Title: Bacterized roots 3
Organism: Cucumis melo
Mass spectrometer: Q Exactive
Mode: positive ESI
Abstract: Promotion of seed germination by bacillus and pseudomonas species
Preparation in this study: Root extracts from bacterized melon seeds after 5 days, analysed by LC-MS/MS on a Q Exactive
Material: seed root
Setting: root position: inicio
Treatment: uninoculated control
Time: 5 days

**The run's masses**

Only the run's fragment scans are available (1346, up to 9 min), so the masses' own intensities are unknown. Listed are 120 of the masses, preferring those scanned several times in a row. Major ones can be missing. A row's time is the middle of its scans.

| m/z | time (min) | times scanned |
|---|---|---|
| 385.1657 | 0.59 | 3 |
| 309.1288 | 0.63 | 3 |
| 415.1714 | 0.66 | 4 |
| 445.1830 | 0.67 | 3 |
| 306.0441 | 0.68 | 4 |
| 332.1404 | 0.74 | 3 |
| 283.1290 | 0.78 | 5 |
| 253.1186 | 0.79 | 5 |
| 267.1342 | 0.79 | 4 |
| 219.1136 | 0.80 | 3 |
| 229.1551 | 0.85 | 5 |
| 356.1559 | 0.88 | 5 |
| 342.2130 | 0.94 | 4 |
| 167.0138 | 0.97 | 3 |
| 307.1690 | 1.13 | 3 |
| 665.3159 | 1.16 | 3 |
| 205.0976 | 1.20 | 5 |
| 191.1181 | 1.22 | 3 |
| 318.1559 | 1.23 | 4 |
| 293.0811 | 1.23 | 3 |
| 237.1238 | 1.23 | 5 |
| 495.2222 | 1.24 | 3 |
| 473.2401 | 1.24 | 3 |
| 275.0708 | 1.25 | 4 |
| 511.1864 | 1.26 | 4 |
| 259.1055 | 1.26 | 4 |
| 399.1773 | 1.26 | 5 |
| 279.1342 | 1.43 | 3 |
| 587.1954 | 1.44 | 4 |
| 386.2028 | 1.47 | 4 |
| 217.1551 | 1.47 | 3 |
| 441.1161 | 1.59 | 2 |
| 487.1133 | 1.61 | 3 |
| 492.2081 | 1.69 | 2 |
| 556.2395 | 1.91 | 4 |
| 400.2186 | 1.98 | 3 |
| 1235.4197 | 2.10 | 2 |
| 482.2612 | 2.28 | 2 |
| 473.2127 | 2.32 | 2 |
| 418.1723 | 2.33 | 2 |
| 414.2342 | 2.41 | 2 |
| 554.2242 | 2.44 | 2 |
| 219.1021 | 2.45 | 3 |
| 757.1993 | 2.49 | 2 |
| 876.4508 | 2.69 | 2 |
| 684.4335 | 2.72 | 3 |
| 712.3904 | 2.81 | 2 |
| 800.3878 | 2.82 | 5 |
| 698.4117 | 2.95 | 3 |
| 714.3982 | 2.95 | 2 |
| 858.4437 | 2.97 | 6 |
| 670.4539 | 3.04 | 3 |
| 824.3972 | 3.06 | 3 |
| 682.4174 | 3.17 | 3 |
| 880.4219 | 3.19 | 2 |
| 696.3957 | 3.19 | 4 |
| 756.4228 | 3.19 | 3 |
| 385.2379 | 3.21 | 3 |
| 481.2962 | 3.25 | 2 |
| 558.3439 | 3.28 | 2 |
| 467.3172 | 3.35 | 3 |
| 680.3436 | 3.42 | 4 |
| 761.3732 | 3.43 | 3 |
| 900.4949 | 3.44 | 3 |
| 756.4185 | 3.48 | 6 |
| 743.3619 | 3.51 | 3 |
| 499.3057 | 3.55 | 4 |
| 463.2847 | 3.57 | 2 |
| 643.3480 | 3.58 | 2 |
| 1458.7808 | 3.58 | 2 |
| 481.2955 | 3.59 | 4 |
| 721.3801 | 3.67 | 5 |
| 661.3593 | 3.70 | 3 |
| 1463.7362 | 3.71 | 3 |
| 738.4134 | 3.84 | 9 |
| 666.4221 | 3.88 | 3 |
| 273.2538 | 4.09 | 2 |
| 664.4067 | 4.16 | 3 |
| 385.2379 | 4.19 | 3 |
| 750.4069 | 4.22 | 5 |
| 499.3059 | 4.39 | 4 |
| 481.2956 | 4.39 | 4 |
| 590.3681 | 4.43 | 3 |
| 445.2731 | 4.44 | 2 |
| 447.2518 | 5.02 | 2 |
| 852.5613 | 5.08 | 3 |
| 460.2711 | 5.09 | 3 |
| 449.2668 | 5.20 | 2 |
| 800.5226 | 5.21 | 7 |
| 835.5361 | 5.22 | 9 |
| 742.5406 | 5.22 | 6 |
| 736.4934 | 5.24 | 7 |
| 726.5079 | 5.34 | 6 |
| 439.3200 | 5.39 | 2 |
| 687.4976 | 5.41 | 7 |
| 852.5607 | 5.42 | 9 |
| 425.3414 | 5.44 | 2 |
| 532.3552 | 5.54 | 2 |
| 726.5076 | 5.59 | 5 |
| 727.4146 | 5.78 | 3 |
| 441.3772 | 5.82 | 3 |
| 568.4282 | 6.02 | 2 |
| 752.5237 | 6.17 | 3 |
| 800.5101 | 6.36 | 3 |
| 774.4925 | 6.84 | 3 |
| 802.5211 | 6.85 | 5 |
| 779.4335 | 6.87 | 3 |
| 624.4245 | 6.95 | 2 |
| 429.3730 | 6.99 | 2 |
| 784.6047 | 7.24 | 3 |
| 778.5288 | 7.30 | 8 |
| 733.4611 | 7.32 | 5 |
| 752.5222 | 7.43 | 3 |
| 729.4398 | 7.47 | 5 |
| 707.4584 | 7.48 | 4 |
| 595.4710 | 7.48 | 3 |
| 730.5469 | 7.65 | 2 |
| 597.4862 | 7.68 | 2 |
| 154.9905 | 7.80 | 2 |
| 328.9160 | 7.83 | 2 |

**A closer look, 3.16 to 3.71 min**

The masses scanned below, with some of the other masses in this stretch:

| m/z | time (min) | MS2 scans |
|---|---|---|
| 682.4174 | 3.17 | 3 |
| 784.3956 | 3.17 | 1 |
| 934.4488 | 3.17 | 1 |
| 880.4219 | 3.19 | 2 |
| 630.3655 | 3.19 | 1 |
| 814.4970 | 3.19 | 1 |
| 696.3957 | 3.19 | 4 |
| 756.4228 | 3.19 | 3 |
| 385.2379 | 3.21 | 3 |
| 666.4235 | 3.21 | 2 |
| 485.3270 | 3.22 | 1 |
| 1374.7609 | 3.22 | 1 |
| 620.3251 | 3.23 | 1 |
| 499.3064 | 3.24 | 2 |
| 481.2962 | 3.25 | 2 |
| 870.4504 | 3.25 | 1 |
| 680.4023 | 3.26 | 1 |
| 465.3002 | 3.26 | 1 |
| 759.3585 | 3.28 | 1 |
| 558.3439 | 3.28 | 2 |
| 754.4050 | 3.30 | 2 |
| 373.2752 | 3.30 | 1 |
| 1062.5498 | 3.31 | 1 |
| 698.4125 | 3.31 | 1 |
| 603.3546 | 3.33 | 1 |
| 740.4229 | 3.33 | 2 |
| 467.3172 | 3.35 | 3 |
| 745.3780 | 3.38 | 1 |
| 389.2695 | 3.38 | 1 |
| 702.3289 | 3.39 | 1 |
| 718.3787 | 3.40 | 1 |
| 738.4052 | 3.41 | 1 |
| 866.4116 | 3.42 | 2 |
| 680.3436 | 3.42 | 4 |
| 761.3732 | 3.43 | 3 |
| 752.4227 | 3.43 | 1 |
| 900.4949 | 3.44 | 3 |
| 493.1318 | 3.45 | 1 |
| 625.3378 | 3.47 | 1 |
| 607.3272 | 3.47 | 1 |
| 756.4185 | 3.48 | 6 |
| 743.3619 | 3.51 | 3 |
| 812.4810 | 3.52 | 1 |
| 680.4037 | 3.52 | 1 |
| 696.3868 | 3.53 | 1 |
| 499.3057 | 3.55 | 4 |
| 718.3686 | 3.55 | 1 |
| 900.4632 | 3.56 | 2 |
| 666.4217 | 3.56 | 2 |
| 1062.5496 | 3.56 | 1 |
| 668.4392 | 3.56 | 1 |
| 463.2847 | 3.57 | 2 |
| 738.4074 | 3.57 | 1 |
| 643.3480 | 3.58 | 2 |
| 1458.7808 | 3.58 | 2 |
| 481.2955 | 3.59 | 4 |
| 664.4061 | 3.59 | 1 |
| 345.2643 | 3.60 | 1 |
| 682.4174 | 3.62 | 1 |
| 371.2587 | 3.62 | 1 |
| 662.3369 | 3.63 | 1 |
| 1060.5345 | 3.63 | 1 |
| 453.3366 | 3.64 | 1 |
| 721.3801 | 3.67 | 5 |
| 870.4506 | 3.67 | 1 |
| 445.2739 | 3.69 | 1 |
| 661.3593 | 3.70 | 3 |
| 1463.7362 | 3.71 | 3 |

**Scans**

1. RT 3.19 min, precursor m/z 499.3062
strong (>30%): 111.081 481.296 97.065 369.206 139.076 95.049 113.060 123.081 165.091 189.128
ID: Composition C30H43O6+; not identified further. Class: Steroids and steroid derivatives.
Fragment ions:
- 481.296 = C30H41O5+ loss of H2O
- 369.206 = C23H29O4+
- 189.128 = C13H17O+
- 165.091 = C10H13O2+
- 139.076 = C8H11O2+
- 123.081 = C8H11O+
- 113.060 = C6H9O2+
- 111.081 = C7H11O+
- 97.065 = C6H9O+
- 95.049 = C6H7O+

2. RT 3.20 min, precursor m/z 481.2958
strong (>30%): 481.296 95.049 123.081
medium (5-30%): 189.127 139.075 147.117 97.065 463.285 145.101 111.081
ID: Composition C30H41O5+; not identified further. Class: Steroids and steroid derivatives.
Fragment ions:
- 481.296 = C30H41O5+ precursor
- 463.285 = C30H39O4+ loss of H2O
- 189.127 = C13H17O+
- 147.117 = C11H15+
- 145.101 = C11H13+
- 139.075 = C8H11O2+
- 123.081 = C8H11O+
- 111.081 = C7H11O+
- 97.065 = C6H9O+
- 95.049 = C6H7O+

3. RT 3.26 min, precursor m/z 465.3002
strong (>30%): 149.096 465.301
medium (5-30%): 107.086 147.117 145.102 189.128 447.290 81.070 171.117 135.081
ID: Composition C30H41O4+; not identified further. Possibly formed in the source.
Fragment ions:
- 465.301 = C30H41O4+ precursor
- 447.290 = C30H39O3+ loss of H2O
- 189.128 = C13H17O+
- 171.117 = C13H15+
- 149.096 = C10H13O+
- 147.117 = C11H15+
- 145.102 = C11H13+
- 135.081 = C9H11O+
- 107.086 = C8H11+
- 81.070 = C6H9+

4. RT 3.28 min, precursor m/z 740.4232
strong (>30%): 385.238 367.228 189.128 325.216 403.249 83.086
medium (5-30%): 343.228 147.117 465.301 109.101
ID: Ion C38H62NO13+, likely [M+NH4]+ of C38H58O13; structure open. Class: Steroids and steroid derivatives.
Fragment ions:
- 403.249 = C24H35O5+
- 385.238 = C24H33O4+
- 367.228 = C24H31O3+
- 343.228 = C22H31O3+
- 325.216 = C22H29O2+
- 189.128 = C13H17O+
- 147.117 = C11H15+
- 109.101 = C8H13+
- 83.086 = C6H11+
Candidates for C38H58O13 [M+NH4]+, with the chance of each:
- CC(=O)OC(C)(C)C=CC(O)C(C)(O)C1C(O)CC2(C)C3CC=C4C(CC(OC5OC(CO)C(O)C(O)C5O)C(=O)C4(C)C)C3(C)C(=O)CC12C (in silico) 14%
- not listed 86%

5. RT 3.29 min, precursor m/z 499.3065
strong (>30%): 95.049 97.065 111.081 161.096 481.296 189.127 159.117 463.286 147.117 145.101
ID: Composition C30H43O6+; not identified further. Class: Steroids and steroid derivatives.
Fragment ions:
- 481.296 = C30H41O5+ loss of H2O
- 463.286 = C30H39O4+ loss of 2 H2O
- 189.127 = C13H17O+
- 161.096 = C11H13O+
- 159.117 = C12H15+
- 147.117 = C11H15+
- 145.101 = C11H13+
- 111.081 = C7H11O+
- 97.065 = C6H9O+
- 95.049 = C6H7O+

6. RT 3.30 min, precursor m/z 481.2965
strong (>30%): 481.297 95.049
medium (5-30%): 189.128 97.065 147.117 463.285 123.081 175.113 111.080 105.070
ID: Composition C30H41O5+; not identified further. Class: Steroids and steroid derivatives.
Fragment ions:
- 481.297 = C30H41O5+ precursor
- 463.285 = C30H39O4+ loss of H2O
- 189.128 = C13H17O+
- 175.113 = C12H15O+
- 147.117 = C11H15+
- 123.081 = C8H11O+
- 111.080 = C7H11O+
- 105.070 = C8H9+
- 97.065 = C6H9O+
- 95.049 = C6H7O+

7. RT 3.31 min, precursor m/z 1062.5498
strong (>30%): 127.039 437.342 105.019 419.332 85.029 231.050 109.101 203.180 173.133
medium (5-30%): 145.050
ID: Ion C51H84NO22+, likely [M+NH4]+ of C51H80O22; structure open. Class: Prenol lipids.
Fragment ions:
- 437.342 = C30H45O2+
- 419.332 = C30H43O+
- 231.050 = C9H11O7+
- 203.180 = C15H23+
- 173.133 = C13H17+
- 145.050 = C6H9O4+
- 127.039 = C6H7O3+
- 109.101 = C8H13+
- 105.019 = C3H5O4+
- 85.029 = C4H5O2+

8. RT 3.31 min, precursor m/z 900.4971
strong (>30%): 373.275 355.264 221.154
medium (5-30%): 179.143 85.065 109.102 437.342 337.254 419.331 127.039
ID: Ion C45H74NO17+, likely [M+NH4]+ of C45H70O17; structure open.
Fragment ions:
- 437.342 = C30H45O2+
- 419.331 = C30H43O+
- 373.275 = C24H37O3+
- 355.264 = C24H35O2+
- 337.254 = C24H33O+
- 221.154 = C14H21O2+
- 179.143 = C12H19O+
- 127.039 = C6H7O3+
- 109.102 = C8H13+
- 85.065 = C5H9O+

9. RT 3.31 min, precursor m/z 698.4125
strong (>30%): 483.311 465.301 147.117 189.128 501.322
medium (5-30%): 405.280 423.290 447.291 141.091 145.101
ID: Composition C36H60NO12+; not identified further.
Fragment ions:
- 501.322 = C30H45O6+
- 189.128 = C13H17O+
- 147.117 = C11H15+
- 145.101 = C11H13+
- 141.091 = C8H13O2+

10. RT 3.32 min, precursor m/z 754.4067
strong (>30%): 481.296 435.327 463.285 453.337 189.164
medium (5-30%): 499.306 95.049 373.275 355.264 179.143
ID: Fragments with one fitting formula: 95.049 C6H7O+.

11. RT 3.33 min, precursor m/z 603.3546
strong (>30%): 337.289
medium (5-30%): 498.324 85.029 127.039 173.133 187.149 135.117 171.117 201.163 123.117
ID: Formula candidates: C34H51O9+, score 0.73. If right, neutral C34H50O9, [M+H]+. Assuming C34H51O9+: assigned product ions: 337.289 C25H37+, 187.149 C14H19+, 173.133 C13H17+, 171.117 C13H15+, 135.117 C10H15+, 127.039 C6H7O3+, 123.117 C9H15+, 85.029 C4H5O2+.

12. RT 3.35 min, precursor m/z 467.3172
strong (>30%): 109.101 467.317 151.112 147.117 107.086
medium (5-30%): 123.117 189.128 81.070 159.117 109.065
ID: Composition C30H43O4+; not identified further.
Fragment ions:
- 467.317 = C30H43O4+ precursor
- 189.128 = C13H17O+
- 159.117 = C12H15+
- 151.112 = C10H15O+
- 147.117 = C11H15+
- 123.117 = C9H15+
- 109.101 = C8H13+
- 109.065 = C7H9O+
- 107.086 = C8H11+
- 81.070 = C6H9+

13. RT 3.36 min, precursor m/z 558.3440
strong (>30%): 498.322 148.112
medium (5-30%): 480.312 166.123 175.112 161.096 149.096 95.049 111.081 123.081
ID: [M+H]+ of C32H47NO7, probably CC(=O)OC(C)(C)C=CC(=O)C(C)(O)C1C(O)CC2(C)C3CC=C4C(CC(N)C(=O)C4(C)C)C3(C)C(=O)CC12C. Class: Steroids and steroid derivatives.
Fragment ions:
- 498.322 = C30H44NO5+ loss of C2H4O2
- 480.312 = C30H42NO4+ loss of C2H6O3
- 175.112 = C12H15O+
- 166.123 = C10H16NO+
- 161.096 = C11H13O+
- 149.096 = C10H13O+
- 148.112 = C10H14N+
- 123.081 = C8H11O+
- 111.081 = C7H11O+
- 95.049 = C6H7O+
Candidates for C32H47NO7 [M+H]+, with the chance of each:
- CC(=O)OC(C)(C)C=CC(=O)C(C)(O)C1C(O)CC2(C)C3CC=C4C(CC(N)C(=O)C4(C)C)C3(C)C(=O)CC12C 71%
- not listed 29%

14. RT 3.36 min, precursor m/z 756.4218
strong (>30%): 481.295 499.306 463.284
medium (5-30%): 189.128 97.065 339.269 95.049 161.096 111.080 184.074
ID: Ion C38H62NO14+, likely [M+NH4]+ of C38H58O14; structure open. Class: Steroids and steroid derivatives.
Fragment ions:
- 499.306 = C30H43O6+
- 339.269 = C24H35O+
- 189.128 = C13H17O+
- 161.096 = C11H13O+
- 111.080 = C7H11O+
- 97.065 = C6H9O+
- 95.049 = C6H7O+

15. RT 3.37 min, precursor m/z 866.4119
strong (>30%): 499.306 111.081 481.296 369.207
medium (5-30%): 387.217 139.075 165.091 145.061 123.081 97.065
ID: Best ion formula, uncertain: C42H64N3O14S+.
Fragment ions:
- 165.091 = C10H13O2+
- 145.061 = C5H9N2O3+
- 139.075 = C8H11O2+
- 123.081 = C8H11O+
- 111.081 = C7H11O+
- 97.065 = C6H9O+
Candidates for C42H63N3O14S [M+H]+, with the chance of each:
- CC(=O)OC(C)(C)C(CC(=O)C(C)(O)C1C(O)CC2(C)C3CC=C4C(CC(O)C(=O)C4(C)C)C3(C)C(=O)CC12C)SCC(NC(=O)CCC(N)C(=O)O)C(=O)NCC(=O)O (in silico) 15%
- not listed 85%

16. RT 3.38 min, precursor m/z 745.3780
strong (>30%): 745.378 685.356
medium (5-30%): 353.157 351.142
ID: Appears at about the same time as scan 4, and the two masses fit one molecule, C38H58O13, as [M+NH4]+ there and [M+Na]+ here. [M+Na]+ of C38H58O13; a weak lead is CC(=O)OC(C)(C)C=CC(=O)C(C)(O)C1C(O)CC2(C)C3CC=C4C(CC(OC5OC(CO)C(O)C(O)C5O)C(O)C4(C)C)C3(C)C(=O)CC12C or something close to it. Class: Steroids and steroid derivatives.
Fragment ions:
- 745.378 = C38H58NaO13+ precursor
- 685.356 = C36H54NaO11+ loss of C2H4O2
- 353.157 = C16H26NaO7+
- 351.142 = C16H24NaO7+
Candidates for C38H58O13 [M+Na]+, with the chance of each:
- CC(=O)OC(C)(C)C=CC(=O)C(C)(O)C1C(O)CC2(C)C3CC=C4C(CC(OC5OC(CO)C(O)C(O)C5O)C(O)C4(C)C)C3(C)C(=O)CC12C 37%
- CC(=O)OC(C)(C)C=CC(=O)C(C)(O)C1C(O)CC2(C)C3CC=C4C(CC(O)C(OC5OC(CO)C(O)C(O)C5O)C4(C)C)C3(C)C(=O)CC12C (in silico) 4%
- not listed 59%

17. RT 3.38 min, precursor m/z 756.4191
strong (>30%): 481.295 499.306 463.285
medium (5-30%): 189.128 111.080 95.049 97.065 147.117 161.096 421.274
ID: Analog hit: Cucurbitacin B 2-O-beta-D-glucoside | CC(=O)OC(C)(C)C=CC(=O)C(C)(O)C1C(O)CC2(C)C3CC=C4C(CC(OC5OC(CO)C(O)C(O)C5O)C(=O)C4(C)C)C3(C)C(=O)CC12C | [M+NH4]+ | delta +18.0106 | +H2O. (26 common, 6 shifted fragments) That gives C38H62NO14+. Treat the relationship as a lead only.
Fragment ions:
- 499.306 = C30H43O6+
- 189.128 = C13H17O+
- 161.096 = C11H13O+
- 147.117 = C11H15+
- 111.080 = C7H11O+
- 97.065 = C6H9O+
- 95.049 = C6H7O+

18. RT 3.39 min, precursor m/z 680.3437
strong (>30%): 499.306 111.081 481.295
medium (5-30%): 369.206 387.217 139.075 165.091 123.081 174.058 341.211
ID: Formula candidates: C38H50NO10+, score 0.52. Assuming C38H50NO10+: fragment formulas: 499.306 C30H43O6+, 481.295 C30H41O5+, 387.217 C23H31O5+, 369.206 C23H29O4+, 341.211 C22H29O3+, 165.091 C10H13O2+, 139.075 C8H11O2+, 123.081 C8H11O+, 111.081 C7H11O+.

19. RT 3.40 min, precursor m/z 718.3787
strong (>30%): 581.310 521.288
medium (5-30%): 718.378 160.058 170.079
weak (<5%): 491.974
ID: Composition C36H57NNaO12+; not identified further. Another ion of the same compound would help confirm this.
Fragment ions:
- 718.378 = C36H57NNaO12+ precursor
- 521.288 = C30H42NaO6+
- 170.079 = C6H13NNaO3+
- 160.058 = C4H11NNaO4+

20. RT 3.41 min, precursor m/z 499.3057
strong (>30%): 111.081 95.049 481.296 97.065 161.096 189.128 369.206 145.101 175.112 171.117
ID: Composition C30H43O6+; not identified further. Class: Steroids and steroid derivatives.
Fragment ions:
- 481.296 = C30H41O5+ loss of H2O
- 369.206 = C23H29O4+
- 189.128 = C13H17O+
- 175.112 = C12H15O+
- 171.117 = C13H15+
- 161.096 = C11H13O+
- 145.101 = C11H13+
- 111.081 = C7H11O+
- 97.065 = C6H9O+
- 95.049 = C6H7O+

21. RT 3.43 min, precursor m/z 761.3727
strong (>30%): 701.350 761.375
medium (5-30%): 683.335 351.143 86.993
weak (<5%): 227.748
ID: Elutes with scan 14, and together they fit one molecule, C38H58O14, as [M+NH4]+ there and [M+Na]+ here. That would make the ion C38H58NaO14+.
Fragment ions:
- 761.375 = C38H58NaO14+ precursor
- 701.350 = C36H54NaO12+ loss of C2H4O2
- 351.143 = C16H24NaO7+
Candidates for C38H58O14 [M+Na]+, with the chance of each:
- CC(=O)OC(C)(C)C=CC(=O)C(C)(O)C1C(O)CC2(C)C3C(O)C=C4C(CC(OC5OC(CO)C(O)C(O)C5O)C(O)C4(C)C)C3(C)C(=O)CC12C (in silico) 10%
- not listed 90%

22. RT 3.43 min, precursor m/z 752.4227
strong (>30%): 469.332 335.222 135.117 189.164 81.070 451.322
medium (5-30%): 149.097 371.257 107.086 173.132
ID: Ion C39H62NO13+, likely [M+NH4]+ of C39H58O13; structure open.
Fragment ions:
- 469.332 = C30H45O4+
- 451.322 = C30H43O3+
- 371.257 = C24H35O3+
- 335.222 = C20H31O4+
- 189.164 = C14H21+
- 173.132 = C13H17+
- 149.097 = C10H13O+
- 135.117 = C10H15+
- 107.086 = C8H11+
- 81.070 = C6H9+

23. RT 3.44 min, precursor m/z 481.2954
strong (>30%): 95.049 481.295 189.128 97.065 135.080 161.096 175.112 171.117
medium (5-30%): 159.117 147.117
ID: Composition C30H41O5+; not identified further. Class: Steroids and steroid derivatives.
Fragment ions:
- 481.295 = C30H41O5+ precursor
- 189.128 = C13H17O+
- 175.112 = C12H15O+
- 171.117 = C13H15+
- 161.096 = C11H13O+
- 159.117 = C12H15+
- 147.117 = C11H15+
- 135.080 = C9H11O+
- 97.065 = C6H9O+
- 95.049 = C6H7O+

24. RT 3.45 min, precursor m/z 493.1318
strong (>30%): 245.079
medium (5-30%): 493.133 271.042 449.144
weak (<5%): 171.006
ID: Ion C21H26NaO12+, likely [M+Na]+ of C21H26O12; structure open.
Fragment ions:
- 493.133 = C21H26NaO12+ precursor
- 271.042 = C9H12NaO8+
- 245.079 = C12H14NaO4+
Candidates for C21H26O12 [M+Na]+, with the chance of each:
- CCCCOC(=O)c1ccccc1C(=O)OC1OC(COC(=O)CC(=O)O)C(O)C(O)C1O (in silico) 14%
- not listed 86%

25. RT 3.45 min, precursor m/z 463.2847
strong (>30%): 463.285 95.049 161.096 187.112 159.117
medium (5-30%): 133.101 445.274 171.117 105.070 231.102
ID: Composition C30H39O4+; not identified further.
Fragment ions:
- 463.285 = C30H39O4+ precursor
- 445.274 = C30H37O3+ loss of H2O
- 231.102 = C14H15O3+
- 187.112 = C13H15O+
- 171.117 = C13H15+
- 161.096 = C11H13O+
- 159.117 = C12H15+
- 133.101 = C10H13+
- 105.070 = C8H9+
- 95.049 = C6H7O+

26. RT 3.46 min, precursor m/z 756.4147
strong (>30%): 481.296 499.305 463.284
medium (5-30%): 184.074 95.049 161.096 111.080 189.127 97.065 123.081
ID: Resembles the [M+NH4]+ spectrum of Cucurbitacin B 2-O-beta-D-glucoside (CC(=O)OC(C)(C)C=CC(=O)C(C)(O)C1C(O)CC2(C)C3CC=C4C(CC(OC5OC(CO)C(O)C(O)C5O)C(=O)C4(C)C)C3(C)C(=O)CC12C, m/z 738.4059); the precursor differs by +H2O. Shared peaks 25, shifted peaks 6. That gives C38H62NO14+. The formula is firmer than the structure.
Fragment ions:
- 499.305 = C30H43O6+
- 189.127 = C13H17O+
- 161.096 = C11H13O+
- 123.081 = C8H11O+
- 111.080 = C7H11O+
- 97.065 = C6H9O+
- 95.049 = C6H7O+

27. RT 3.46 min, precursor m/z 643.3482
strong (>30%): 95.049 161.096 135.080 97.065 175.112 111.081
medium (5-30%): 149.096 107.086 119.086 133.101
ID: Composition C36H51O10+; not identified further. Class: Steroids and steroid derivatives.
Fragment ions:
- 175.112 = C12H15O+
- 161.096 = C11H13O+
- 149.096 = C10H13O+
- 135.080 = C9H11O+
- 133.101 = C10H13+
- 119.086 = C9H11+
- 111.081 = C7H11O+
- 107.086 = C8H11+
- 97.065 = C6H9O+
- 95.049 = C6H7O+

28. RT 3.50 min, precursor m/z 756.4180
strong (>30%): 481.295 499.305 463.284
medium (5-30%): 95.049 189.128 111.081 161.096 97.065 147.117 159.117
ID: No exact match. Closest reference: Cucurbitacin B 2-O-beta-D-glucoside, CC(=O)OC(C)(C)C=CC(=O)C(C)(O)C1C(O)CC2(C)C3CC=C4C(CC(OC5OC(CO)C(O)C(O)C5O)C(=O)C4(C)C)C3(C)C(=O)CC12C ([M+NH4]+ 738.4059), shifted by +18.0106 (+H2O). 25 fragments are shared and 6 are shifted. That gives C38H62NO14+. The scaffold is a hypothesis.
Fragment ions:
- 499.305 = C30H43O6+
- 189.128 = C13H17O+
- 161.096 = C11H13O+
- 159.117 = C12H15+
- 147.117 = C11H15+
- 111.081 = C7H11O+
- 97.065 = C6H9O+
- 95.049 = C6H7O+

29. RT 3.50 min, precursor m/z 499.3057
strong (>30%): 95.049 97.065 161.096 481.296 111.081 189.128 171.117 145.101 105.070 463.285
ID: Composition C30H43O6+; not identified further. Class: Steroids and steroid derivatives.
Fragment ions:
- 481.296 = C30H41O5+ loss of H2O
- 463.285 = C30H39O4+ loss of 2 H2O
- 189.128 = C13H17O+
- 171.117 = C13H15+
- 161.096 = C11H13O+
- 145.101 = C11H13+
- 111.081 = C7H11O+
- 105.070 = C8H9+
- 97.065 = C6H9O+
- 95.049 = C6H7O+

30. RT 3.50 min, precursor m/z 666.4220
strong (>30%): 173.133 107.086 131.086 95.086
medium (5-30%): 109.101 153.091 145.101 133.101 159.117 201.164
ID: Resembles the [M+NH4]+ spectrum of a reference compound (C=C(C)C(O)CCC(C)(O)C1(O)CCC2(C)C1C(OC(C)=O)CC1C3(C)CCC(OC(=O)CC(=O)O)C(C)(C)C3CCC12C, m/z 638.4263); the precursor differs by +CO. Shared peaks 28, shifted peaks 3. Formula C36H56O10, [M+NH4]+. The formula is firmer than the structure.
Fragment ions:
- 201.164 = C15H21+
- 173.133 = C13H17+
- 159.117 = C12H15+
- 153.091 = C9H13O2+
- 145.101 = C11H13+
- 133.101 = C10H13+
- 131.086 = C10H11+
- 109.101 = C8H13+
- 107.086 = C8H11+
- 95.086 = C7H11+

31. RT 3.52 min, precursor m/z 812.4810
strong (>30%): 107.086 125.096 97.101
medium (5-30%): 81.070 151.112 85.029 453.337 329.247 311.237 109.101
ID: Ion C42H70NO14+, likely [M+NH4]+ of C42H66O14; structure open.
Fragment ions:
- 453.337 = C30H45O3+
- 329.247 = C22H33O2+
- 311.237 = C22H31O+
- 151.112 = C10H15O+
- 125.096 = C8H13O+
- 109.101 = C8H13+
- 107.086 = C8H11+
- 97.101 = C7H13+
- 85.029 = C4H5O2+
- 81.070 = C6H9+

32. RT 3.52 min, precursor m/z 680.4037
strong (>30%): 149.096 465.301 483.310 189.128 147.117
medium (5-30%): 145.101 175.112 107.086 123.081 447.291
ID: Ion C36H58NO11+, likely [M+NH4]+ of C36H54O11; structure open. Class: Steroids and steroid derivatives.
Fragment ions:
- 483.310 = C30H43O5+
- 189.128 = C13H17O+
- 175.112 = C12H15O+
- 149.096 = C10H13O+
- 147.117 = C11H15+
- 145.101 = C11H13+
- 123.081 = C8H11O+
- 107.086 = C8H11+

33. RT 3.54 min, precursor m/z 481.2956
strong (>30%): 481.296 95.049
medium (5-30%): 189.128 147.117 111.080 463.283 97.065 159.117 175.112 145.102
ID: Composition C30H41O5+; not identified further. Class: Steroids and steroid derivatives.
Fragment ions:
- 481.296 = C30H41O5+ precursor
- 189.128 = C13H17O+
- 175.112 = C12H15O+
- 159.117 = C12H15+
- 147.117 = C11H15+
- 145.102 = C11H13+
- 111.080 = C7H11O+
- 97.065 = C6H9O+
- 95.049 = C6H7O+

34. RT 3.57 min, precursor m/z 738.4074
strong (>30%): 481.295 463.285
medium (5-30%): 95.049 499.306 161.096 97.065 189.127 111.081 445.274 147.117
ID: Level 2: Cucurbitacin B 2-O-beta-D-glucoside | C38H56O13 | [M+NH4]+ | C1(=O)CC2(C)C(C(C)(O)C(=O)C=CC(C)(C)OC(C)=O)C(O)CC2(C)C2CC=C3C(CC(OC4OC(CO)C(O)C(O)C4O)C(=O)C3(C)C)C12C A positional isomer or stereoisomer could give the same spectrum. Class: Steroids and steroid derivatives.
Fragment ions:
- 481.295 = C30H41O5+
- 189.127 = C13H17O+
- 161.096 = C11H13O+
- 147.117 = C11H15+
- 111.081 = C7H11O+
- 97.065 = C6H9O+
- 95.049 = C6H7O+

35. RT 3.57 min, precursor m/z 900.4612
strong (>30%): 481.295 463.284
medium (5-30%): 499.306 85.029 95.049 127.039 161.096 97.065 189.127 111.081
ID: Ion C44H70NO18+, likely [M+NH4]+ of C44H66O18; structure open. Class: Steroids and steroid derivatives.
Fragment ions:
- 499.306 = C30H43O6+
- 481.295 = C30H41O5+
- 463.284 = C30H39O4+
- 189.127 = C13H17O+
- 161.096 = C11H13O+
- 127.039 = C6H7O3+
- 111.081 = C7H11O+
- 97.065 = C6H9O+
- 95.049 = C6H7O+
- 85.029 = C4H5O2+
Candidates for C44H66O18 [M+NH4]+, with the chance of each:
- CC(=O)OC(C)(C)C=CC(=O)C(C)(O)C1C(O)CC2(C)C3CC=C4C(CC(OC5OC(CO)C(O)C(O)C5OC5OC(CO)C(O)C(O)C5O)C(=O)C4(C)C)C3(C)C(=O)CC12C (in silico) 6%
- CC(=O)OC(C)(C)C=CC(=O)C(C)(O)C1C(O)CC2(C)C3CC=C4C(CC(OC5OC(CO)C(OC6OC(CO)C(O)C(O)C6O)C(O)C5O)C(=O)C4(C)C)C3(C)C(=O)CC12C (in silico) 4%
- not listed 90%

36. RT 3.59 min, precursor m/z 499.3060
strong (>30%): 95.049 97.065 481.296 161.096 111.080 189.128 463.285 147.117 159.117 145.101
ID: Composition C30H43O6+; not identified further. Class: Steroids and steroid derivatives.
Fragment ions:
- 481.296 = C30H41O5+ loss of H2O
- 463.285 = C30H39O4+ loss of 2 H2O
- 189.128 = C13H17O+
- 161.096 = C11H13O+
- 159.117 = C12H15+
- 147.117 = C11H15+
- 145.101 = C11H13+
- 111.080 = C7H11O+
- 97.065 = C6H9O+
- 95.049 = C6H7O+

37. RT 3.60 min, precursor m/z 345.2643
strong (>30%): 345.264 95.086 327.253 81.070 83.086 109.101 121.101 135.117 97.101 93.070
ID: Tentatively the lipid MG 16:1;O (C19H36O5, [M+H]+).
Fragment ions:
- 345.264 = C19H37O5+ precursor
- 327.253 = C19H35O4+ loss of H2O
- 135.117 = C10H15+
- 109.101 = C8H13+
- 97.101 = C7H13+
- 95.086 = C7H11+
- 93.070 = C7H9+
- 83.086 = C6H11+
- 81.070 = C6H9+

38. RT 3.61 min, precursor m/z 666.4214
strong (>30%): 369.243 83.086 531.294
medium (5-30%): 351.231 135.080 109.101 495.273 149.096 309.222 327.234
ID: Ion C36H60NO10+, likely [M+NH4]+ of C36H56O10; structure open. Class: Steroids and steroid derivatives.
Fragment ions:
- 369.243 = C24H33O3+
- 351.231 = C24H31O2+
- 309.222 = C22H29O+
- 149.096 = C10H13O+
- 135.080 = C9H11O+
- 109.101 = C8H13+
- 83.086 = C6H11+

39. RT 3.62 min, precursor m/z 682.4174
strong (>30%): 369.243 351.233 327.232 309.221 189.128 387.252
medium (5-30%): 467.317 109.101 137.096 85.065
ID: Ion C36H60NO11+, likely [M+NH4]+ of C36H56O11; structure open. Class: Steroids and steroid derivatives.
Fragment ions:
- 387.252 = C24H35O4+
- 369.243 = C24H33O3+
- 351.233 = C24H31O2+
- 327.232 = C22H31O2+
- 309.221 = C22H29O+
- 189.128 = C13H17O+
- 137.096 = C9H13O+
- 109.101 = C8H13+
- 85.065 = C5H9O+

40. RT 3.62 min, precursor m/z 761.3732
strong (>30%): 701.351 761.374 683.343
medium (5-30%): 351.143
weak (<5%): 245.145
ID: This mass peaks at the same time as that of scan 14, and together they fit one molecule, C38H58O14, as [M+NH4]+ there and [M+Na]+ here. That would make the ion C38H58NaO14+.
Fragment ions:
- 761.374 = C38H58NaO14+ precursor
- 701.351 = C36H54NaO12+ loss of C2H4O2
- 351.143 = C16H24NaO7+
Candidates for C38H58O14 [M+Na]+, with the chance of each:
- CC(=O)OC(C)(C)C=CC(=O)C(C)(O)C1C(O)CC2(C)C3C(O)C=C4C(CC(OC5OC(CO)C(O)C(O)C5O)C(O)C4(C)C)C3(C)C(=O)CC12C (in silico) 10%
- not listed 90%

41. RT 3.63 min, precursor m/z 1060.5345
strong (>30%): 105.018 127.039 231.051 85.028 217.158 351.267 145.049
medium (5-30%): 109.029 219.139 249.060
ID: Ion C51H82NO22+, likely [M+NH4]+ of C51H78O22; structure open.
Fragment ions:
- 249.060 = C9H13O8+
- 231.051 = C9H11O7+
- 219.139 = C14H19O2+
- 217.158 = C15H21O+
- 145.049 = C6H9O4+
- 127.039 = C6H7O3+
- 109.029 = C6H5O2+
- 105.018 = C3H5O4+
- 85.028 = C4H5O2+

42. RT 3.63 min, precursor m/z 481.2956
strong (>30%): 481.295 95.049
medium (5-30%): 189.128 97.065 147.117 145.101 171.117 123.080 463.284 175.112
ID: Composition C30H41O5+; not identified further. Class: Steroids and steroid derivatives.
Fragment ions:
- 481.295 = C30H41O5+ precursor
- 463.284 = C30H39O4+ loss of H2O
- 189.128 = C13H17O+
- 175.112 = C12H15O+
- 171.117 = C13H15+
- 147.117 = C11H15+
- 145.101 = C11H13+
- 123.080 = C8H11O+
- 97.065 = C6H9O+
- 95.049 = C6H7O+

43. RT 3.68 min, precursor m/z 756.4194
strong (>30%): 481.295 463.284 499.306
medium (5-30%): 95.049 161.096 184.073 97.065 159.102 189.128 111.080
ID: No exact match. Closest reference: Cucurbitacin B 2-O-beta-D-glucoside, CC(=O)OC(C)(C)C=CC(=O)C(C)(O)C1C(O)CC2(C)C3CC=C4C(CC(OC5OC(CO)C(O)C(O)C5O)C(=O)C4(C)C)C3(C)C(=O)CC12C ([M+NH4]+ 738.4059), shifted by +18.0106 (+H2O). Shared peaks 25, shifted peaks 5. Ion formula C38H62NO14+. The scaffold is a hypothesis.
Fragment ions:
- 499.306 = C30H43O6+
- 189.128 = C13H17O+
- 161.096 = C11H13O+
- 111.080 = C7H11O+
- 97.065 = C6H9O+
- 95.049 = C6H7O+

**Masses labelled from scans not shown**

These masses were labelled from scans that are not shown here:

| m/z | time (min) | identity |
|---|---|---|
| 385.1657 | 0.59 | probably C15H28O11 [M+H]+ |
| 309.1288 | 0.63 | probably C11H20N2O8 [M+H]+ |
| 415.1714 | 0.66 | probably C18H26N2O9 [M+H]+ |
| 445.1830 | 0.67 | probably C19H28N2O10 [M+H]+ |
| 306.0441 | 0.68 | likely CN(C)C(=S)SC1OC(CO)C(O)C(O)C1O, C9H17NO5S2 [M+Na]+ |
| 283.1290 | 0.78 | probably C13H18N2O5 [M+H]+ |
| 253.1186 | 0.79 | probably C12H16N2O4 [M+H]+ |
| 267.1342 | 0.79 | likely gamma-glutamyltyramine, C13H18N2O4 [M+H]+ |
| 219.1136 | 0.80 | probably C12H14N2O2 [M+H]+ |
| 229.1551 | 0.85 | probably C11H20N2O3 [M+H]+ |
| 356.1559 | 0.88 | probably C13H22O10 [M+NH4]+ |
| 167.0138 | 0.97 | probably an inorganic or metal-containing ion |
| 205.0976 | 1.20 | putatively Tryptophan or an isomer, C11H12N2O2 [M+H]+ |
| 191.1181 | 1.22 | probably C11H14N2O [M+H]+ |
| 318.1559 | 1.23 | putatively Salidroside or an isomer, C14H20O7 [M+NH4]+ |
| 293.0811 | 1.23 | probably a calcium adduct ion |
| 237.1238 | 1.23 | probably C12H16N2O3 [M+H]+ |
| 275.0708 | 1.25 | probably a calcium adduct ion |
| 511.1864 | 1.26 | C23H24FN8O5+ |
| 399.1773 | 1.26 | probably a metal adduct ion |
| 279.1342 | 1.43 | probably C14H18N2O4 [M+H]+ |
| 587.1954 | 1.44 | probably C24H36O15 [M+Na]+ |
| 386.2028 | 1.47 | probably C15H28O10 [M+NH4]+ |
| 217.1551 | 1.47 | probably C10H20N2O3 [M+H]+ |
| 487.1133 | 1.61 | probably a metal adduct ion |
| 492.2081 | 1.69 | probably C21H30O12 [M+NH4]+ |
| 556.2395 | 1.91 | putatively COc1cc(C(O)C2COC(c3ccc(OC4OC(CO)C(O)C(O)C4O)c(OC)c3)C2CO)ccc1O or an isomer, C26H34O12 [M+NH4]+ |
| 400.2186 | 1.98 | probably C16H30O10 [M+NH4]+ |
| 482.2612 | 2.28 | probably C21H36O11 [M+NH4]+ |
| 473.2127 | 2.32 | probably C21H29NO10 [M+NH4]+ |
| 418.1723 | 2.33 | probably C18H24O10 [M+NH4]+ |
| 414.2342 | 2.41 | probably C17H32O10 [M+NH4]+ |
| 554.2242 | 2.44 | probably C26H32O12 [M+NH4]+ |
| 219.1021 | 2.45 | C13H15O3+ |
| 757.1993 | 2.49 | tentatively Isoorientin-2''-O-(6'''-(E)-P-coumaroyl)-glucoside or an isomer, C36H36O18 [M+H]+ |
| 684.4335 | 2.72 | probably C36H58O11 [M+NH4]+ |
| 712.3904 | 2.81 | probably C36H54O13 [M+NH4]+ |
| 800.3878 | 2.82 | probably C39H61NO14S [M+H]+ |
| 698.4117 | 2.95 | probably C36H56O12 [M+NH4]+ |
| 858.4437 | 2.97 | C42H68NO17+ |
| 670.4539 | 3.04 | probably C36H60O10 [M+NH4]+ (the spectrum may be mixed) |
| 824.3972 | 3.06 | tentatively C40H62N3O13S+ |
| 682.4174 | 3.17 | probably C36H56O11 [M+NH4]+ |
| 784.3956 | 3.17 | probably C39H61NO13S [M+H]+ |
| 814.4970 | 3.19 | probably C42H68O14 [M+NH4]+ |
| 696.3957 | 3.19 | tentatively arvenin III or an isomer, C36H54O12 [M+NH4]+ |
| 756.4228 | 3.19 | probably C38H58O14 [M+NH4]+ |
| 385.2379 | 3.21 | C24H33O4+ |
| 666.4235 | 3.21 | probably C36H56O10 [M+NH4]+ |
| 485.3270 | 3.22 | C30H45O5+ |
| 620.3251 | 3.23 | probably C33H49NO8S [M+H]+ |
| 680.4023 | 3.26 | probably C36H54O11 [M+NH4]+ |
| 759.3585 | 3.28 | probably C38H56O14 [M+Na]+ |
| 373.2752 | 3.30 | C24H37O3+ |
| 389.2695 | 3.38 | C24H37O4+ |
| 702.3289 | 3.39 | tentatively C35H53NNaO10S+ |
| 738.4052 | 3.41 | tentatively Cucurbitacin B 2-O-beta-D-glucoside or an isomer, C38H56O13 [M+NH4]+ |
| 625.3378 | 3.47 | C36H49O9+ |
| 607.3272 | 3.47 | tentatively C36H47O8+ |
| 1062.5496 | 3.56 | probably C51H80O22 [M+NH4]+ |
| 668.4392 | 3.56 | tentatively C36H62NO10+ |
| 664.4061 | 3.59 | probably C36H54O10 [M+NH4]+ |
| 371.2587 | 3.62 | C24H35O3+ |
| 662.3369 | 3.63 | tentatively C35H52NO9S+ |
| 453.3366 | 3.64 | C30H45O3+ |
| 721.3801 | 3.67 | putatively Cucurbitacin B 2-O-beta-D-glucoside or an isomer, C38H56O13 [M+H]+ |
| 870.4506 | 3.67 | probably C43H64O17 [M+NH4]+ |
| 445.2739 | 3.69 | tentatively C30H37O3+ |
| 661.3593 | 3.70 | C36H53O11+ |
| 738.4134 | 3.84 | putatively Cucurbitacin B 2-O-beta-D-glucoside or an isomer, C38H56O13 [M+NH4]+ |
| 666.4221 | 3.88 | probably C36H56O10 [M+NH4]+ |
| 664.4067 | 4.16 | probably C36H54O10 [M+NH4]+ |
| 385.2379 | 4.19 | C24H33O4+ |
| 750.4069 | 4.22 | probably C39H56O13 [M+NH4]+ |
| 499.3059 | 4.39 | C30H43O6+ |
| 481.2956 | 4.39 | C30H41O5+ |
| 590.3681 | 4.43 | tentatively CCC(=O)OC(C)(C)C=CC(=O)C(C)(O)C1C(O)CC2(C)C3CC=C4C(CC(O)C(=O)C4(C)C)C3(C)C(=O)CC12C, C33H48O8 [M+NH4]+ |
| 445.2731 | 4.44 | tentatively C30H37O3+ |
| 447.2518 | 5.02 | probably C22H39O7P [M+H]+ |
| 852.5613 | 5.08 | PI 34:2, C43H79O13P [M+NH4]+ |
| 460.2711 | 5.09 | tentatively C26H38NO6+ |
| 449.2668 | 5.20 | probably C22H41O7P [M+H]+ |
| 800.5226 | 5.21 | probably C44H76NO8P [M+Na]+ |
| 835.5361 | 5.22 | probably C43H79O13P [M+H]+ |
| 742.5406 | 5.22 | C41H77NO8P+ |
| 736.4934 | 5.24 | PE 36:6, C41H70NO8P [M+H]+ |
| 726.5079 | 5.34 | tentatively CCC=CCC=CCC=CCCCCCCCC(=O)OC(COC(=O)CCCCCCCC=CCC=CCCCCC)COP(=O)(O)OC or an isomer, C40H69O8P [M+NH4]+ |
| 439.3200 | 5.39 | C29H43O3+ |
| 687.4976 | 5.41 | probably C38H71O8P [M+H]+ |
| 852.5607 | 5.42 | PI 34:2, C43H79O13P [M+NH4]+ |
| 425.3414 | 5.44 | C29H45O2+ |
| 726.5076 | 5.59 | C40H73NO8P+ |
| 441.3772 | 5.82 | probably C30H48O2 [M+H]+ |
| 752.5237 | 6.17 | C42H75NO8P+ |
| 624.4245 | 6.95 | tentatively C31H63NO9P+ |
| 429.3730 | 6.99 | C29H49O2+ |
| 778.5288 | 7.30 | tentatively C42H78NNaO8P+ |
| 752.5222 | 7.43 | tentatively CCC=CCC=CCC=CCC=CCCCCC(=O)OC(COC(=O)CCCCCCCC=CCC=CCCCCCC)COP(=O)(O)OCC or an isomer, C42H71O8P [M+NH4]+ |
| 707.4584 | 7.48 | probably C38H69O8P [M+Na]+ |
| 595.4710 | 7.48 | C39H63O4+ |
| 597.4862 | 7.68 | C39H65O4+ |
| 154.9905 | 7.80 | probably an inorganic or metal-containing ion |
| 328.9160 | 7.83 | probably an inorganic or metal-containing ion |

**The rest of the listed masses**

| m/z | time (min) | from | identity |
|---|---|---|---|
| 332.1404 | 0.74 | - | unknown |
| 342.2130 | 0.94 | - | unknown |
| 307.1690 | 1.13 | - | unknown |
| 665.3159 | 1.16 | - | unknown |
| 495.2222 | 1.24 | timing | probably [2M+Na]+ of the molecule that gives 237.1238 (C12H16N2O3) |
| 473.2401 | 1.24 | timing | probably [2M+H]+ of the molecule that gives 237.1238 (C12H16N2O3) |
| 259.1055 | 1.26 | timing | probably [M+Na]+ of the molecule that gives 237.1238 (C12H16N2O3) |
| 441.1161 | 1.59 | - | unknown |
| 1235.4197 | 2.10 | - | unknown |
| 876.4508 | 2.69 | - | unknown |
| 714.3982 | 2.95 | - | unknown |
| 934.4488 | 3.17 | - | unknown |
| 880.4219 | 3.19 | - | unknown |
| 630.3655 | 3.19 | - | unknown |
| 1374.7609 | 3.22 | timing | probably [2M+NH4]+ of the molecule that gives 696.3957 (tentatively arvenin III or an isomer) |
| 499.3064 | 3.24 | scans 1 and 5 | C30H43O6+ |
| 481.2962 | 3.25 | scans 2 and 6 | C30H41O5+ |
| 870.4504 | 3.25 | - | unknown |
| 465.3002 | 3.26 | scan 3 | C30H41O4+ |
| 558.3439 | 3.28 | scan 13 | likely CC(=O)OC(C)(C)C=CC(=O)C(C)(O)C1C(O)CC2(C)C3CC=C4C(CC(N)C(=O)C4(C)C)C3(C)C(=O)CC12C, C32H47NO7 [M+H]+ |
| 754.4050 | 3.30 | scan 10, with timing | probably [M+NH4]+ of the molecule that gives 759.3585 (C38H56O14) |
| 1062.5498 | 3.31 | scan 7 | probably C51H80O22 [M+NH4]+ |
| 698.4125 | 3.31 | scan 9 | C36H60NO12+ |
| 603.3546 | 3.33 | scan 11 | unknown |
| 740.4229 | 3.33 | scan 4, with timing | probably [M+NH4]+ of the molecule that gives 745.3780 (C38H58O13) |
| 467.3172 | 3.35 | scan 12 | C30H43O4+ |
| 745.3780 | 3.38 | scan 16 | tentatively CC(=O)OC(C)(C)C=CC(=O)C(C)(O)C1C(O)CC2(C)C3CC=C4C(CC(OC5OC(CO)C(O)C(O)C5O)C(O)C4(C)C)C3(C)C(=O)CC12C or an isomer, C38H58O13 [M+Na]+ |
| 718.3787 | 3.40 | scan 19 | probably C36H57NNaO12+ |
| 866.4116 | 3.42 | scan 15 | tentatively C42H64N3O14S+ |
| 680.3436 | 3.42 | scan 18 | unknown |
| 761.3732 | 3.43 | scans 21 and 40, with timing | probably [M+Na]+ of the molecule that gives 756.4185 (C38H58O14) |
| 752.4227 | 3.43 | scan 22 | probably C39H58O13 [M+NH4]+ |
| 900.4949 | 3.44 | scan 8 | probably C45H70O17 [M+NH4]+ |
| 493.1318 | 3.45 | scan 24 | probably C21H26O12 [M+Na]+ |
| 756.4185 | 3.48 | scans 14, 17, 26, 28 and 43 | probably C38H58O14 [M+NH4]+ |
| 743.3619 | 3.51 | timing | probably [M+Na]+ of the molecule that gives 738.4074 (putatively Cucurbitacin B 2-O-beta-D-glucoside or an isomer) |
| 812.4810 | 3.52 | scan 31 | probably C42H66O14 [M+NH4]+ |
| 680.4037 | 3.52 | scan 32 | probably C36H54O11 [M+NH4]+ |
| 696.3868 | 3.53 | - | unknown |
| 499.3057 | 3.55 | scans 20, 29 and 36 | C30H43O6+ |
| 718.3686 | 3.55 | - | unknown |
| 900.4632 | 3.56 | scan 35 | probably C44H66O18 [M+NH4]+ |
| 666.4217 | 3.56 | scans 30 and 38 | probably C36H56O10 [M+NH4]+ |
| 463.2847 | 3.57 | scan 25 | C30H39O4+ |
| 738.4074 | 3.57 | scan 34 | putatively Cucurbitacin B 2-O-beta-D-glucoside or an isomer, C38H56O13 [M+NH4]+ |
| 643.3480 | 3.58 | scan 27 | C36H51O10+ |
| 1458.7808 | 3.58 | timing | probably [2M+NH4]+ of the molecule that gives 738.4074 (putatively Cucurbitacin B 2-O-beta-D-glucoside or an isomer) |
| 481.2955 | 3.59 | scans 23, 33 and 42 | C30H41O5+ |
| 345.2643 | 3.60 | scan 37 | tentatively MG 16:1;O, C19H36O5 [M+H]+ |
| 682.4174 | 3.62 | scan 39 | probably C36H56O11 [M+NH4]+ |
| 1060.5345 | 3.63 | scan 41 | probably C51H78O22 [M+NH4]+ |
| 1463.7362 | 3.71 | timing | probably [2M+Na]+ of the molecule that gives 721.3801 (putatively Cucurbitacin B 2-O-beta-D-glucoside or an isomer) |
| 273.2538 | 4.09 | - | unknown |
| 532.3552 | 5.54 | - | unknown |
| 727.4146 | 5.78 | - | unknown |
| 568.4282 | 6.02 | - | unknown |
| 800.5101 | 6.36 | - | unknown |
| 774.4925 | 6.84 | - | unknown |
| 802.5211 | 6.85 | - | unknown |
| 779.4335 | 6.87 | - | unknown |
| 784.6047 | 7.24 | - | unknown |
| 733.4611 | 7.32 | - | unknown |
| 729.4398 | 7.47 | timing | probably [M+2Na-H]+ of the molecule that gives 707.4584 (C38H69O8P) |
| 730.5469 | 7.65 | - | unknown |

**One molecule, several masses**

- At 1.23 min, 4 masses probably come from one molecule, C12H16N2O3: 237.1238 [M+H]+, 259.1055 [M+Na]+, 473.2401 [2M+H]+ and 495.2222 [2M+Na]+.
- At 3.19 min, 2 masses probably come from one molecule, tentatively arvenin III or an isomer (C36H54O12): 696.3957 [M+NH4]+ and 1374.7609 [2M+NH4]+.
- At 3.28 min, 2 masses probably come from one molecule, C38H56O14: 759.3585 [M+Na]+ and 754.4050 [M+NH4]+.
- At 3.38 min, 2 masses probably come from one molecule, tentatively CC(=O)OC(C)(C)C=CC(=O)C(C)(O)C1C(O)CC2(C)C3CC=C4C(CC(OC5OC(CO)C(O)C(O)C5O)C(O)C4(C)C)C3(C)C(=O)CC12C or an isomer (C38H58O13): 745.3780 [M+Na]+ and 740.4229 [M+NH4]+.
- At 3.48 min, 2 masses probably come from one molecule, C38H58O14: 756.4185 [M+NH4]+ and 761.3732 [M+Na]+.
- At 3.57 min, 3 masses probably come from one molecule, putatively Cucurbitacin B 2-O-beta-D-glucoside or an isomer (C38H56O13): 738.4074 [M+NH4]+, 743.3619 [M+Na]+ and 1458.7808 [2M+NH4]+.
- At 3.67 min, 2 masses probably come from one molecule, putatively Cucurbitacin B 2-O-beta-D-glucoside or an isomer (C38H56O13): 721.3801 [M+H]+ and 1463.7362 [2M+Na]+.
- At 7.48 min, 2 masses probably come from one molecule, C38H69O8P: 707.4584 [M+Na]+ and 729.4398 [M+2Na-H]+.